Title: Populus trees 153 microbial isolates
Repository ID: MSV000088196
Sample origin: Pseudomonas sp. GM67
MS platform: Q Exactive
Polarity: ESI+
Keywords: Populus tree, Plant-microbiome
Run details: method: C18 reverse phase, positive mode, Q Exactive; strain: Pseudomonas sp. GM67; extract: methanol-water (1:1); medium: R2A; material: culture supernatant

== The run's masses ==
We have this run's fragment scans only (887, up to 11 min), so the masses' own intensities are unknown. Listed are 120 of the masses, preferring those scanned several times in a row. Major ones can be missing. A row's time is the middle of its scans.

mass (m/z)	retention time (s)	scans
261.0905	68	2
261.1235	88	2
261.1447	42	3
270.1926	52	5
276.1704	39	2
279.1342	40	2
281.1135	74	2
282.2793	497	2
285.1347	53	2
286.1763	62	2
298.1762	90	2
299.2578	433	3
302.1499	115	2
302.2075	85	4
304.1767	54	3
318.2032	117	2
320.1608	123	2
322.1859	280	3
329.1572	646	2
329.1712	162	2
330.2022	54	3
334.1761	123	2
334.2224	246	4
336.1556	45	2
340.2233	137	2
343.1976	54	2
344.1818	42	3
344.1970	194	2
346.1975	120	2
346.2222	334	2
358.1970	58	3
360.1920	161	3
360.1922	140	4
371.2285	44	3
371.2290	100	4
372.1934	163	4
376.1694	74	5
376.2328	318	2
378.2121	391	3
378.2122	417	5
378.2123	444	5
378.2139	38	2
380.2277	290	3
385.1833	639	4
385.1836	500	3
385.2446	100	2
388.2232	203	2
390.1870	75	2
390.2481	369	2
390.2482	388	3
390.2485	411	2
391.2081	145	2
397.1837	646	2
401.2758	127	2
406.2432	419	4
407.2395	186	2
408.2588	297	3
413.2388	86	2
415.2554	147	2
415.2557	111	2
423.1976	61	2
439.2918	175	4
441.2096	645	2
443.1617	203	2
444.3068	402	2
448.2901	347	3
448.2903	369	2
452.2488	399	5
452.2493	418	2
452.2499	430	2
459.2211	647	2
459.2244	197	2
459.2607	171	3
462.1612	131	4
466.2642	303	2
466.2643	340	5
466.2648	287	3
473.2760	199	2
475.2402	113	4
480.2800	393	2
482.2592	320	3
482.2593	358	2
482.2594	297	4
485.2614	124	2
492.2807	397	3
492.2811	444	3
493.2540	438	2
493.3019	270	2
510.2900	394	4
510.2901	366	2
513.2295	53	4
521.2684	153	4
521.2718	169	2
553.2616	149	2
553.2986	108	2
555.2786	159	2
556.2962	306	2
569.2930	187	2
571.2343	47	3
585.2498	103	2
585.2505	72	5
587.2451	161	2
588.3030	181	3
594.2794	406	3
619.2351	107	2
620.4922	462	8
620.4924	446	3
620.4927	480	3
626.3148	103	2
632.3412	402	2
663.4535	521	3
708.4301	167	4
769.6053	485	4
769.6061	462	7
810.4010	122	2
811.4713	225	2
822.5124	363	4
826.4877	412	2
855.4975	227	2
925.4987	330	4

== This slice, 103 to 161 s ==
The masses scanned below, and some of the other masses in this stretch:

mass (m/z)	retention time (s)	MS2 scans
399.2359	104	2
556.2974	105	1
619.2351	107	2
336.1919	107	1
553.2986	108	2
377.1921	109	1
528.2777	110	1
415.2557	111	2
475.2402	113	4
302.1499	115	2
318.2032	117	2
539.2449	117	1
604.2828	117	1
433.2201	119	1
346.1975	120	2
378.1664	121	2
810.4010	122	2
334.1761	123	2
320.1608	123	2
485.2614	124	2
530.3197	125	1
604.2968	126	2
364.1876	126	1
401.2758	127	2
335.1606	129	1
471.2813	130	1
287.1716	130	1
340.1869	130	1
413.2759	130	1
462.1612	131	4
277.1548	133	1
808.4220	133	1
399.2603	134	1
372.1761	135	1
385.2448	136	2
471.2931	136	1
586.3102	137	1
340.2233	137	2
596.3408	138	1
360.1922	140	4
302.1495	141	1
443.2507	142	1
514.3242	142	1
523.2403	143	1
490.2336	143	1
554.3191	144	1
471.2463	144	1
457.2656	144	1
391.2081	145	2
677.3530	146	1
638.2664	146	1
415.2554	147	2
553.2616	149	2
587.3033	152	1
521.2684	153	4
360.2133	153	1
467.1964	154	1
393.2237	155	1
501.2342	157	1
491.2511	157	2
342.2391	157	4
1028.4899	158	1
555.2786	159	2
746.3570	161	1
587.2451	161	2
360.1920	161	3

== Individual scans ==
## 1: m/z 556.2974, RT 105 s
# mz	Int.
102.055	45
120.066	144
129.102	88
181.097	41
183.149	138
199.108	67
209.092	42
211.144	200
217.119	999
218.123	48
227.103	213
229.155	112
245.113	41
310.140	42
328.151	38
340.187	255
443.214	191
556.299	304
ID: Assigned product ions: 340.187 C16H26N3O5+, 227.103 C10H15N2O4+, 217.119 C9H17N2O4+, 211.144 C11H19N2O2+. C25H42N5O9+; most likely C25H41N5O9 as [M+H]+. No structure assigned. (p = 0.79).
Ranked candidates for C25H41N5O9 [M+H]+: CC(C)CC(NC(=O)C1CCCN1C(=O)C(N)CCC(=O)O)C(=O)NC(C(=O)N1CCCC1C(=O)O)C(C)O (in silico) (11%) | none of these (89%)

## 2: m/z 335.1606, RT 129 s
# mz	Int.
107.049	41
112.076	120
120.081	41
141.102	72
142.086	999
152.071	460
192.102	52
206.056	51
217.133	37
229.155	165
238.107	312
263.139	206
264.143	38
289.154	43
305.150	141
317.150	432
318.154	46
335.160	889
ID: C17H23N2O5+; most likely C17H22N2O5 as [M+H]+. No structure assigned. (p = 0.98)

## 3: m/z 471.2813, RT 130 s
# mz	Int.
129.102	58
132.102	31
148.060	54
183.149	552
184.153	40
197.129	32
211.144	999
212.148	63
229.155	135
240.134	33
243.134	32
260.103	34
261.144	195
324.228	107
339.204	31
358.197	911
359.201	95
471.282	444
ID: Fragment formulas: 358.197 C16H28N3O6+, 211.144 C11H19N2O2+, 183.149 C10H19N2O+. C22H39N4O7+; most likely C22H38N4O7 as [M+H]+. No structure assigned. (p = 0.99) Class: Polypeptides.

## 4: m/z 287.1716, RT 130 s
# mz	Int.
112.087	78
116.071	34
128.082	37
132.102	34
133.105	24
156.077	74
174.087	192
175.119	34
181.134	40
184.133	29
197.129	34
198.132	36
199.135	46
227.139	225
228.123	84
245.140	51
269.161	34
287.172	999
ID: Assigned ions: 227.139 C11H19N2O3+, 174.087 C6H12N3O3+. C12H23N4O4+; most likely C12H22N4O4 as [M+H]+. No structure assigned. (p = 0.99)

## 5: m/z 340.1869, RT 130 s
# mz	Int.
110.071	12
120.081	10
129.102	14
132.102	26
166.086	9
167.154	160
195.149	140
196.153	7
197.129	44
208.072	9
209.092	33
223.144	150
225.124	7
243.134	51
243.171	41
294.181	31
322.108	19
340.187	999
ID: Fragment formulas: 243.171 C12H23N2O3+, 243.134 C11H19N2O4+, 223.144 C12H19N2O2+, 197.129 C10H17N2O2+, 195.149 C11H19N2O+, 167.154 C10H19N2+. Ion formula probably C16H26N3O5+. (p = 0.89)

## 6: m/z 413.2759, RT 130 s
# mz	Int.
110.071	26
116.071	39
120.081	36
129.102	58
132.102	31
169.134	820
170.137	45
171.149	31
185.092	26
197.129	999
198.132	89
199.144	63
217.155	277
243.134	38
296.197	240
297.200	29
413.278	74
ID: Assigned product ions: 217.155 C10H21N2O3+, 197.129 C10H17N2O2+, 169.134 C9H17N2O+. C20H37N4O5+; most likely C20H36N4O5 as [M+H]+. No structure assigned. (p = 0.99). Class: Polypeptides.
Ranked candidates for C20H36N4O5 [M+H]+: CC(C)C(NC(=O)C(NC(=O)C(NC(=O)C1CCCN1)C(C)C)C(C)C)C(=O)O (in silico) (19%) | none of these (81%)

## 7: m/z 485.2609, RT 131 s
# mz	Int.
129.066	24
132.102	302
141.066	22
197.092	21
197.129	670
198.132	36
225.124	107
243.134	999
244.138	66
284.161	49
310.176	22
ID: Fragment formulas: 284.161 C13H22N3O4+, 243.134 C11H19N2O4+, 225.124 C11H17N2O3+, 197.129 C10H17N2O2+, 132.102 C6H14NO2+. The ion is C22H37N4O8+. (p = 0.98)

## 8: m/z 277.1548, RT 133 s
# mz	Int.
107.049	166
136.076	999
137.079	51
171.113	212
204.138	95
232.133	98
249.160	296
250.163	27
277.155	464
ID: Losses: CO (carbon monoxide) to 249.160, CH3NO (formamide (or NH3 + CO)) to 232.133. Marker ions: 136.076 tyrosine immonium, 107.049 hydroxybenzyl. Level 3: C15H20N2O3 | [M+H]+ | Cyclo(Tyr-Leu) or isomer | CC(C)CC1NC(=O)C(Cc2ccc(O)cc2)NC1=O

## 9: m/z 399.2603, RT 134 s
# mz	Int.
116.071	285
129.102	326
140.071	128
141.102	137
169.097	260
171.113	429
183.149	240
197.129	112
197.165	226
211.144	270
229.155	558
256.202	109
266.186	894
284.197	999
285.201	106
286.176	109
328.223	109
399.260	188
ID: Peaks explained: 284.197 C14H26N3O3+, 266.186 C14H24N3O2+. C19H35N4O5+; most likely C19H34N4O5 as [M+H]+. No structure assigned. (p = 0.98)

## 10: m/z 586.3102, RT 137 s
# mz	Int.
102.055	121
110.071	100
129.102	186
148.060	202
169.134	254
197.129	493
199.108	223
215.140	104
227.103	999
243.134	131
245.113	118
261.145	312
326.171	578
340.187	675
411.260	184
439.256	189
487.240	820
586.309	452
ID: C26H44N5O10+; most likely C26H43N5O10 as [M+H]+. No structure assigned. (p = 0.98)

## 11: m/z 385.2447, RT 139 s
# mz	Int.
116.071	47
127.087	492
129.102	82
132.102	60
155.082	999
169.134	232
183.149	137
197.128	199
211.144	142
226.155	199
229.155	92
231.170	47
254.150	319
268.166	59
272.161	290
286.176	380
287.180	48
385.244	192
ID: Peaks explained: 286.176 C13H24N3O4+, 272.161 C12H22N3O4+, 254.150 C12H20N3O3+, 169.134 C9H17N2O+, 155.082 C7H11N2O2+, 127.087 C6H11N2O+. C18H33N4O5+; most likely C18H32N4O5 as [M+H]+. No structure assigned. (p = 0.72) Class: Polypeptides.

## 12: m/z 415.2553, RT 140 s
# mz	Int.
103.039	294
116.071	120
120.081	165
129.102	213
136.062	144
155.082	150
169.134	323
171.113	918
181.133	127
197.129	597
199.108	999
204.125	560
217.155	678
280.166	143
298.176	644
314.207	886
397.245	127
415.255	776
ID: Peaks explained: 314.207 C15H28N3O4+, 217.155 C10H21N2O3+, 199.108 C9H15N2O3+, 171.113 C8H15N2O2+. C19H35N4O6+; most likely C19H34N4O6 as [M+H]+. No structure assigned. (p = 0.97)

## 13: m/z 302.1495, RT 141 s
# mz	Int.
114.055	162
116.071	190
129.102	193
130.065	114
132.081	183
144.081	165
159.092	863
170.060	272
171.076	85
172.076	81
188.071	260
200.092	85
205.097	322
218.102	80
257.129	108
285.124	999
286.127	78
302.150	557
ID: Assigned product ions: 285.124 C16H17N2O3+, 159.092 C10H11N2+. Tentative: trp-pro (C16H19N3O3, [M+H]+), c12ccccc1c(CC(N)C(=O)N1CCCC1C(=O)O)c[nH]2, or a close isomer.

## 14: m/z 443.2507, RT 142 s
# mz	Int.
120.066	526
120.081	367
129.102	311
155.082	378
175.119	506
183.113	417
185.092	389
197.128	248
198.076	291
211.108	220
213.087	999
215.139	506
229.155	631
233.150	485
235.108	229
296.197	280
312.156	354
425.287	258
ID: Assigned product ions: 229.155 C11H21N2O3+, 213.087 C9H13N2O4+, 120.066 C4H10NO3+. C20H35N4O7+; most likely C20H34N4O7 as [M+H]+. No structure assigned. (p = 0.92)

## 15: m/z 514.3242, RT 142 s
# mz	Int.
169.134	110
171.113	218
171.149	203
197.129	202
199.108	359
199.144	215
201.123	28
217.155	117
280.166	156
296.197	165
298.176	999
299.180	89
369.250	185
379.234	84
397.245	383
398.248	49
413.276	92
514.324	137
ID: Peaks explained: 397.245 C19H33N4O5+, 298.176 C14H24N3O4+, 199.108 C9H15N2O3+. C24H44N5O7+; most likely C24H43N5O7 as [M+H]+. No structure assigned. (p = 1.00). Class: Polypeptides.
Ranked candidates for C24H43N5O7 [M+H]+: CC(C)C(NC(=O)C(NC(=O)C(NC(=O)C1CCCN1C(=O)C(N)C(C)O)C(C)C)C(C)C)C(=O)O (in silico) (11%) | none of these (89%)

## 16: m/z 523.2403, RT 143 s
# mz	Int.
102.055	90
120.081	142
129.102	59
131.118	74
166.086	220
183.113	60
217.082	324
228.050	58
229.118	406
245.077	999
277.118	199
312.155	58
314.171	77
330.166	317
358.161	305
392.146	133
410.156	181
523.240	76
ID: Assigned ions: 358.161 C15H24N3O7+, 330.166 C14H24N3O6+, 245.077 C9H13N2O6+, 229.118 C10H17N2O4+, 217.082 C8H13N2O5+, 166.086 C9H12NO2+. C24H35N4O9+; most likely C24H34N4O9 as [M+H]+. No structure assigned. (p = 1.00)

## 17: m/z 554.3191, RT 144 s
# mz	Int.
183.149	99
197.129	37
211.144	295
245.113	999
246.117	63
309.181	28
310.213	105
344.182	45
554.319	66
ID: Assigned product ions: 310.213 C16H28N3O3+, 245.113 C10H17N2O5+, 211.144 C11H19N2O2+, 183.149 C10H19N2O+. C26H44N5O8+; most likely C26H43N5O8 as [M+H]+. No structure assigned. (p = 0.97).
Ranked candidates for C26H43N5O8 [M+H]+: CC(C)CC(N)C(=O)N1CCCC1C(=O)NC(C(=O)N1CCCC1C(=O)NC(CCC(=O)O)C(=O)O)C(C)C (in silico) (9%) | CCC(C)C(N)C(=O)N1CCCC1C(=O)NC(C(=O)N1CCCC1C(=O)NC(CCC(=O)O)C(=O)O)C(C)C (in silico) (3%) | none of these (88%)

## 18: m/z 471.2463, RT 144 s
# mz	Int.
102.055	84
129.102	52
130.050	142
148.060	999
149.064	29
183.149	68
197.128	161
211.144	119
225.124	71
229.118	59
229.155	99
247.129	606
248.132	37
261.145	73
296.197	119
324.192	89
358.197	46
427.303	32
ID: Assigned product ions: 247.129 C10H19N2O5+, 197.128 C10H17N2O2+, 148.060 C5H10NO4+. C21H35N4O8+; most likely C21H34N4O8 as [M+H]+. No structure assigned. (p = 0.97)

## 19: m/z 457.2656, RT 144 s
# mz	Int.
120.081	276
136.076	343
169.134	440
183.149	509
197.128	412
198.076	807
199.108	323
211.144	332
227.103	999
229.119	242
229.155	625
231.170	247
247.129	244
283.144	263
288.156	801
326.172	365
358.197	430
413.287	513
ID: Fragments: 288.156 C12H22N3O5+, 227.103 C10H15N2O4+, 198.076 C9H12NO4+. C21H37N4O7+; most likely C21H36N4O7 as [M+H]+. No structure assigned. (p = 0.95)

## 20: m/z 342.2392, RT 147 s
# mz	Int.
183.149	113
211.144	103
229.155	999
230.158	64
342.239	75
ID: [M+H]+ of C17H31N3O4: diprotin A, CCC(C)C(N)C(=O)N1CCCC1C(=O)NC(C(=O)O)C(C)CC, or an isomer much like it. (p = 0.95).
Ranked candidates for C17H31N3O4 [M+H]+: diprotin A, CCC(C)C(N)C(=O)N1CCCC1C(=O)NC(C(=O)O)C(C)CC (34%) | Ile-Pro-Leu, CCC(C)C(N)C(=O)N1CCCC1C(=O)NC(CC(C)C)C(=O)O (6%) | Leu-Pro-Ile, CCC(C)C(NC(=O)C1CCCN1C(=O)C(N)CC(C)C)C(=O)O (5%) | none of these (55%)

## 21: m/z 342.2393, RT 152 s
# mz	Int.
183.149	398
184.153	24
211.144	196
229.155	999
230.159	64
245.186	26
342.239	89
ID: Fragment formulas: 229.155 C11H21N2O3+, 211.144 C11H19N2O2+, 183.149 C10H19N2O+. [M+H]+ of C17H31N3O4: diprotin A, CCC(C)C(N)C(=O)N1CCCC1C(=O)NC(C(=O)O)C(C)CC, or an isomer much like it. (p = 0.97).
Ranked candidates for C17H31N3O4 [M+H]+: diprotin A, CCC(C)C(N)C(=O)N1CCCC1C(=O)NC(C(=O)O)C(C)CC (20%) | Leu-Pro-Ile, CCC(C)C(NC(=O)C1CCCN1C(=O)C(N)CC(C)C)C(=O)O (7%) | Ile-Pro-Leu, CCC(C)C(N)C(=O)N1CCCC1C(=O)NC(CC(C)C)C(=O)O (6%) | Leu-Pro-Leu, CC(C)CC(N)C(=O)N1CCCC1C(=O)NC(CC(C)C)C(=O)O (5%) | none of these (62%)

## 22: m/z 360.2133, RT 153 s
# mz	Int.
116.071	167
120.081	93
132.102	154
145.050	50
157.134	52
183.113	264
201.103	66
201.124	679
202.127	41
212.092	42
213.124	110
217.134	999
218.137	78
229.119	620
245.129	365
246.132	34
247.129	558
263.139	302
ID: Fragment formulas: 229.119 C10H17N2O4+, 217.134 C13H17N2O+, 201.124 C9H17N2O3+. C16H30N3O6+; most likely C16H29N3O6 as [M+H]+. No structure assigned. (p = 0.98)

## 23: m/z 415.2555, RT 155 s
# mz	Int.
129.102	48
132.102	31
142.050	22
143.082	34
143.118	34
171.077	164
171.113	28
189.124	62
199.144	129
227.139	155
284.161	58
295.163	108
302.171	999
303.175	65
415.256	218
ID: C19H35N4O6+; most likely C19H34N4O6 as [M+H]+. No structure assigned. (p = 0.96)

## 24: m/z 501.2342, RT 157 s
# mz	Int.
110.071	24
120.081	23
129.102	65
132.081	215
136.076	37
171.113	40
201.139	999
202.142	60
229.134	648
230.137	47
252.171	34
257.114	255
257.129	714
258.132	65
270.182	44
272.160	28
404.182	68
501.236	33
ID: Fragments: 257.129 C15H17N2O2+, 257.114 C11H17N2O5+, 229.134 C14H17N2O+, 201.139 C13H17N2+. Ion formula probably C25H33N4O7+. (p = 0.59)

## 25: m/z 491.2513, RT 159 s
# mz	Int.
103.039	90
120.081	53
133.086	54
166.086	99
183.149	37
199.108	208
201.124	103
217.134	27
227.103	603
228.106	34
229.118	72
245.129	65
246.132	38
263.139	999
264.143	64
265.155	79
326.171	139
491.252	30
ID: Assigned ions: 263.139 C14H19N2O3+, 227.103 C10H15N2O4+. C24H35N4O7+; most likely C24H34N4O7 as [M+H]+. No structure assigned. (p = 0.96).
Ranked candidates for C24H34N4O7 [M+H]+: CC(C)C(NC(=O)C(CCC(=O)O)NC(=O)C1CCCN1)C(=O)NC(Cc1ccccc1)C(=O)O (in silico) (13%) | none of these (87%)

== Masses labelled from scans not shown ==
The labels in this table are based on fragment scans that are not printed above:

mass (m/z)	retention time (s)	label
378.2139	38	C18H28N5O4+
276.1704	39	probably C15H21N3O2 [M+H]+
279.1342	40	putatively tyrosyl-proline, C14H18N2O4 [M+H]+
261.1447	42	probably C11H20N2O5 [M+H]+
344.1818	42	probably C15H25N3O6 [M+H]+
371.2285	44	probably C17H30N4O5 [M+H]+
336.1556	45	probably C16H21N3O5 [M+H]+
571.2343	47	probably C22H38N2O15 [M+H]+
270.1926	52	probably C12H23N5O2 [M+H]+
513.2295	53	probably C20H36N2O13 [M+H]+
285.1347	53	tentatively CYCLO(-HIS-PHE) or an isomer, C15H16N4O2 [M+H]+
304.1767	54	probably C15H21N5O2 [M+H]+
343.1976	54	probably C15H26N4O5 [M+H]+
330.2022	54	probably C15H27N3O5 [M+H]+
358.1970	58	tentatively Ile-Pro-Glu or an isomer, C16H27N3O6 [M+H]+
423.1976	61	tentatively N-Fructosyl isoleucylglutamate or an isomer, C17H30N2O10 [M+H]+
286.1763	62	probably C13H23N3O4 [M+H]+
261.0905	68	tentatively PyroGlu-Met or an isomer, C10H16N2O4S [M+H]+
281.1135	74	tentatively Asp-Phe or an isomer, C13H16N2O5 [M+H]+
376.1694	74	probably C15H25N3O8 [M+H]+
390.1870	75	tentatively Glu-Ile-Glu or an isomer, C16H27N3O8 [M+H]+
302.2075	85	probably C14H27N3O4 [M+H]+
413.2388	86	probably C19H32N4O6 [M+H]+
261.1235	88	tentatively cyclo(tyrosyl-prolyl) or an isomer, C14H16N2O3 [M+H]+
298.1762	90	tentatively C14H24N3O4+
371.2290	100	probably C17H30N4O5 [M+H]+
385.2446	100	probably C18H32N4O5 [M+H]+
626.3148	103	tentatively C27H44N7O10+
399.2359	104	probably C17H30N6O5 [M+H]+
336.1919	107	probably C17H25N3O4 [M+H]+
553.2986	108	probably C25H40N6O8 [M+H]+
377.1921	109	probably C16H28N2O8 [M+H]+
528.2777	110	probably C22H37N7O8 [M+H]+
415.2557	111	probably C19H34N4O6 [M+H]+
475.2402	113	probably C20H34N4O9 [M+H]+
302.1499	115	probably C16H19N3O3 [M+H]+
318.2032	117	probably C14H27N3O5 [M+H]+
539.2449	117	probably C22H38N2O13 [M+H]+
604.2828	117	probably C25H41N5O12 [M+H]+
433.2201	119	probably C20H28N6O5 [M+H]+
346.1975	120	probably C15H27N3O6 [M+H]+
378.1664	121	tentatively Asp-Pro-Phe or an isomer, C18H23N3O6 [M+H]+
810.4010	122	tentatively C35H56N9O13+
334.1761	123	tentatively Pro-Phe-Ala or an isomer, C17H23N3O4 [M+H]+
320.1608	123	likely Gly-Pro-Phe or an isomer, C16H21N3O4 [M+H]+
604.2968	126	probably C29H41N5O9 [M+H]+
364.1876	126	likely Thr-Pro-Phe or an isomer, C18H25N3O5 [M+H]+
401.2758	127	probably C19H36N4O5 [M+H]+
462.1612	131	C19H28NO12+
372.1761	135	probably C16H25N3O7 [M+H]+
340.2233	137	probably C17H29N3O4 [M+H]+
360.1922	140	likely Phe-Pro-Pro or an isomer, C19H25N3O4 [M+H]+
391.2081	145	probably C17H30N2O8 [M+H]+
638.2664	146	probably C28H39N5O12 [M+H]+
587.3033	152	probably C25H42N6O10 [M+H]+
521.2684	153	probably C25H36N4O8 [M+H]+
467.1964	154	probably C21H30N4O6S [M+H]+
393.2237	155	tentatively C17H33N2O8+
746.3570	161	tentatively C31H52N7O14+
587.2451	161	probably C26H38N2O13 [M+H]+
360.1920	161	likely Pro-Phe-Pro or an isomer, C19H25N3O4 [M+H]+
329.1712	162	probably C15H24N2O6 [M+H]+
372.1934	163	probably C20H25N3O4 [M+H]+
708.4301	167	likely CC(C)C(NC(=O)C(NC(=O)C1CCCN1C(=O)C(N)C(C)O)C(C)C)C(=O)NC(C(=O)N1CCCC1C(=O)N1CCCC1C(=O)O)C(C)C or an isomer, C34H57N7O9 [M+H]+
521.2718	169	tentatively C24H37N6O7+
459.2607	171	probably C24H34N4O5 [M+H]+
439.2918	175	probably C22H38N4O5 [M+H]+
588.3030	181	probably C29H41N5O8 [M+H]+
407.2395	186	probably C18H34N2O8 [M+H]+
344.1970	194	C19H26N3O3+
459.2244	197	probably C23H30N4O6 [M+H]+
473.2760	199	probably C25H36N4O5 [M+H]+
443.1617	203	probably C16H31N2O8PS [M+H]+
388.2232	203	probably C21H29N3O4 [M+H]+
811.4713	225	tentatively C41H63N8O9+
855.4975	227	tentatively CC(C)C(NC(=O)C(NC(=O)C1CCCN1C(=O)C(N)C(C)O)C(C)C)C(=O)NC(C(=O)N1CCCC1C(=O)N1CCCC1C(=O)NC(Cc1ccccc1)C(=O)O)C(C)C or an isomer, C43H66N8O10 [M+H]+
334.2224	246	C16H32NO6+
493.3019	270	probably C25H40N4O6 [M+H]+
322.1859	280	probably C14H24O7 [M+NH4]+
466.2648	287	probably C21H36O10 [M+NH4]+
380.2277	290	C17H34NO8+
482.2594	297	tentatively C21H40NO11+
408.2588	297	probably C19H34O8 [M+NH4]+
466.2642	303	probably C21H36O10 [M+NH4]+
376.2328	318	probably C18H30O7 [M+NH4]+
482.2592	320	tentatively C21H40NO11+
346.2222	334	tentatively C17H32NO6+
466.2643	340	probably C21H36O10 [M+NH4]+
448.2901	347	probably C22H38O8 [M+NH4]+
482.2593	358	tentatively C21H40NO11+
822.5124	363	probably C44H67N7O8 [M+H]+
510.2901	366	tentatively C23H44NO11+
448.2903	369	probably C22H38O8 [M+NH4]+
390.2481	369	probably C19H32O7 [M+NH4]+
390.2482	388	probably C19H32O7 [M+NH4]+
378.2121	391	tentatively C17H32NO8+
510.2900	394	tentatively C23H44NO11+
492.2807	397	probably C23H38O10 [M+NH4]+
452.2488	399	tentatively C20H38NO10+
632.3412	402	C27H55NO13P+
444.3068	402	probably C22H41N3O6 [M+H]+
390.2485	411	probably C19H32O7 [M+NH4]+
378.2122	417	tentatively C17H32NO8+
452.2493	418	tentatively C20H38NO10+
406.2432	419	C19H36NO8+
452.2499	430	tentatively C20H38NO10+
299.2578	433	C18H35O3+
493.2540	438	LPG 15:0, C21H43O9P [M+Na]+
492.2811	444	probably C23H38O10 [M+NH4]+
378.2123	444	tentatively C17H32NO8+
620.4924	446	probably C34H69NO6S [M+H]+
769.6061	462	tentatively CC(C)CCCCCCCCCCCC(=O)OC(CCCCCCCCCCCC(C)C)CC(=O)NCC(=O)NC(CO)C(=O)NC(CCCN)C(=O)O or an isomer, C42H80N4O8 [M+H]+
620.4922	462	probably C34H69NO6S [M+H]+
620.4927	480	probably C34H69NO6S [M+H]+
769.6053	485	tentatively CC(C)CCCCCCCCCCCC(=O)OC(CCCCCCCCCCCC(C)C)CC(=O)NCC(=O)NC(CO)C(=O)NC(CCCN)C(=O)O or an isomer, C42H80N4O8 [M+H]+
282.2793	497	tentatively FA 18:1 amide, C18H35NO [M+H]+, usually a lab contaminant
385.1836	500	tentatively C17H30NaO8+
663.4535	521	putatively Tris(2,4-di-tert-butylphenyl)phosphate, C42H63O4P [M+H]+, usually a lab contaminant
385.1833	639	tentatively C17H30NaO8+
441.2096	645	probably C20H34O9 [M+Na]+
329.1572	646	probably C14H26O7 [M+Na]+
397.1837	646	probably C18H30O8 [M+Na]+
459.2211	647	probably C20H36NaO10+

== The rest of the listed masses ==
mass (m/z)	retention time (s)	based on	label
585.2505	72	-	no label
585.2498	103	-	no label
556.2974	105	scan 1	probably C25H41N5O9 [M+H]+
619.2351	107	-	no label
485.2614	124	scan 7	C22H37N4O8+
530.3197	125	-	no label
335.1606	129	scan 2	probably C17H22N2O5 [M+H]+
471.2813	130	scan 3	probably C22H38N4O7 [M+H]+
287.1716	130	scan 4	probably C12H22N4O4 [M+H]+
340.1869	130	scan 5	tentatively C16H26N3O5+
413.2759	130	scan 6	probably C20H36N4O5 [M+H]+
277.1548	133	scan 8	tentatively Cyclo(Tyr-Leu) or an isomer, C15H20N2O3 [M+H]+
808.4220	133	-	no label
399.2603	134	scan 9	probably C19H34N4O5 [M+H]+
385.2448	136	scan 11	probably C18H32N4O5 [M+H]+
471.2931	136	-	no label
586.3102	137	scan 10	probably C26H43N5O10 [M+H]+
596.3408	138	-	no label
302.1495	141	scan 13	tentatively trp-pro or an isomer, C16H19N3O3 [M+H]+
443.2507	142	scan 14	probably C20H34N4O7 [M+H]+
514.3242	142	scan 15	probably C24H43N5O7 [M+H]+
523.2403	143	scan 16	probably C24H34N4O9 [M+H]+
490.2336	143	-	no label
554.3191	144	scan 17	probably C26H43N5O8 [M+H]+
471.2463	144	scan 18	probably C21H34N4O8 [M+H]+
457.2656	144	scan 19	probably C21H36N4O7 [M+H]+
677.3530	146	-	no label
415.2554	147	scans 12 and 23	probably C19H34N4O6 [M+H]+
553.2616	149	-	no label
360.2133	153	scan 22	probably C16H29N3O6 [M+H]+
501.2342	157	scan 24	tentatively C25H33N4O7+
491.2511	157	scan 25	probably C24H34N4O7 [M+H]+
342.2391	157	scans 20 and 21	diprotin A or an isomer, C17H31N3O4 [M+H]+
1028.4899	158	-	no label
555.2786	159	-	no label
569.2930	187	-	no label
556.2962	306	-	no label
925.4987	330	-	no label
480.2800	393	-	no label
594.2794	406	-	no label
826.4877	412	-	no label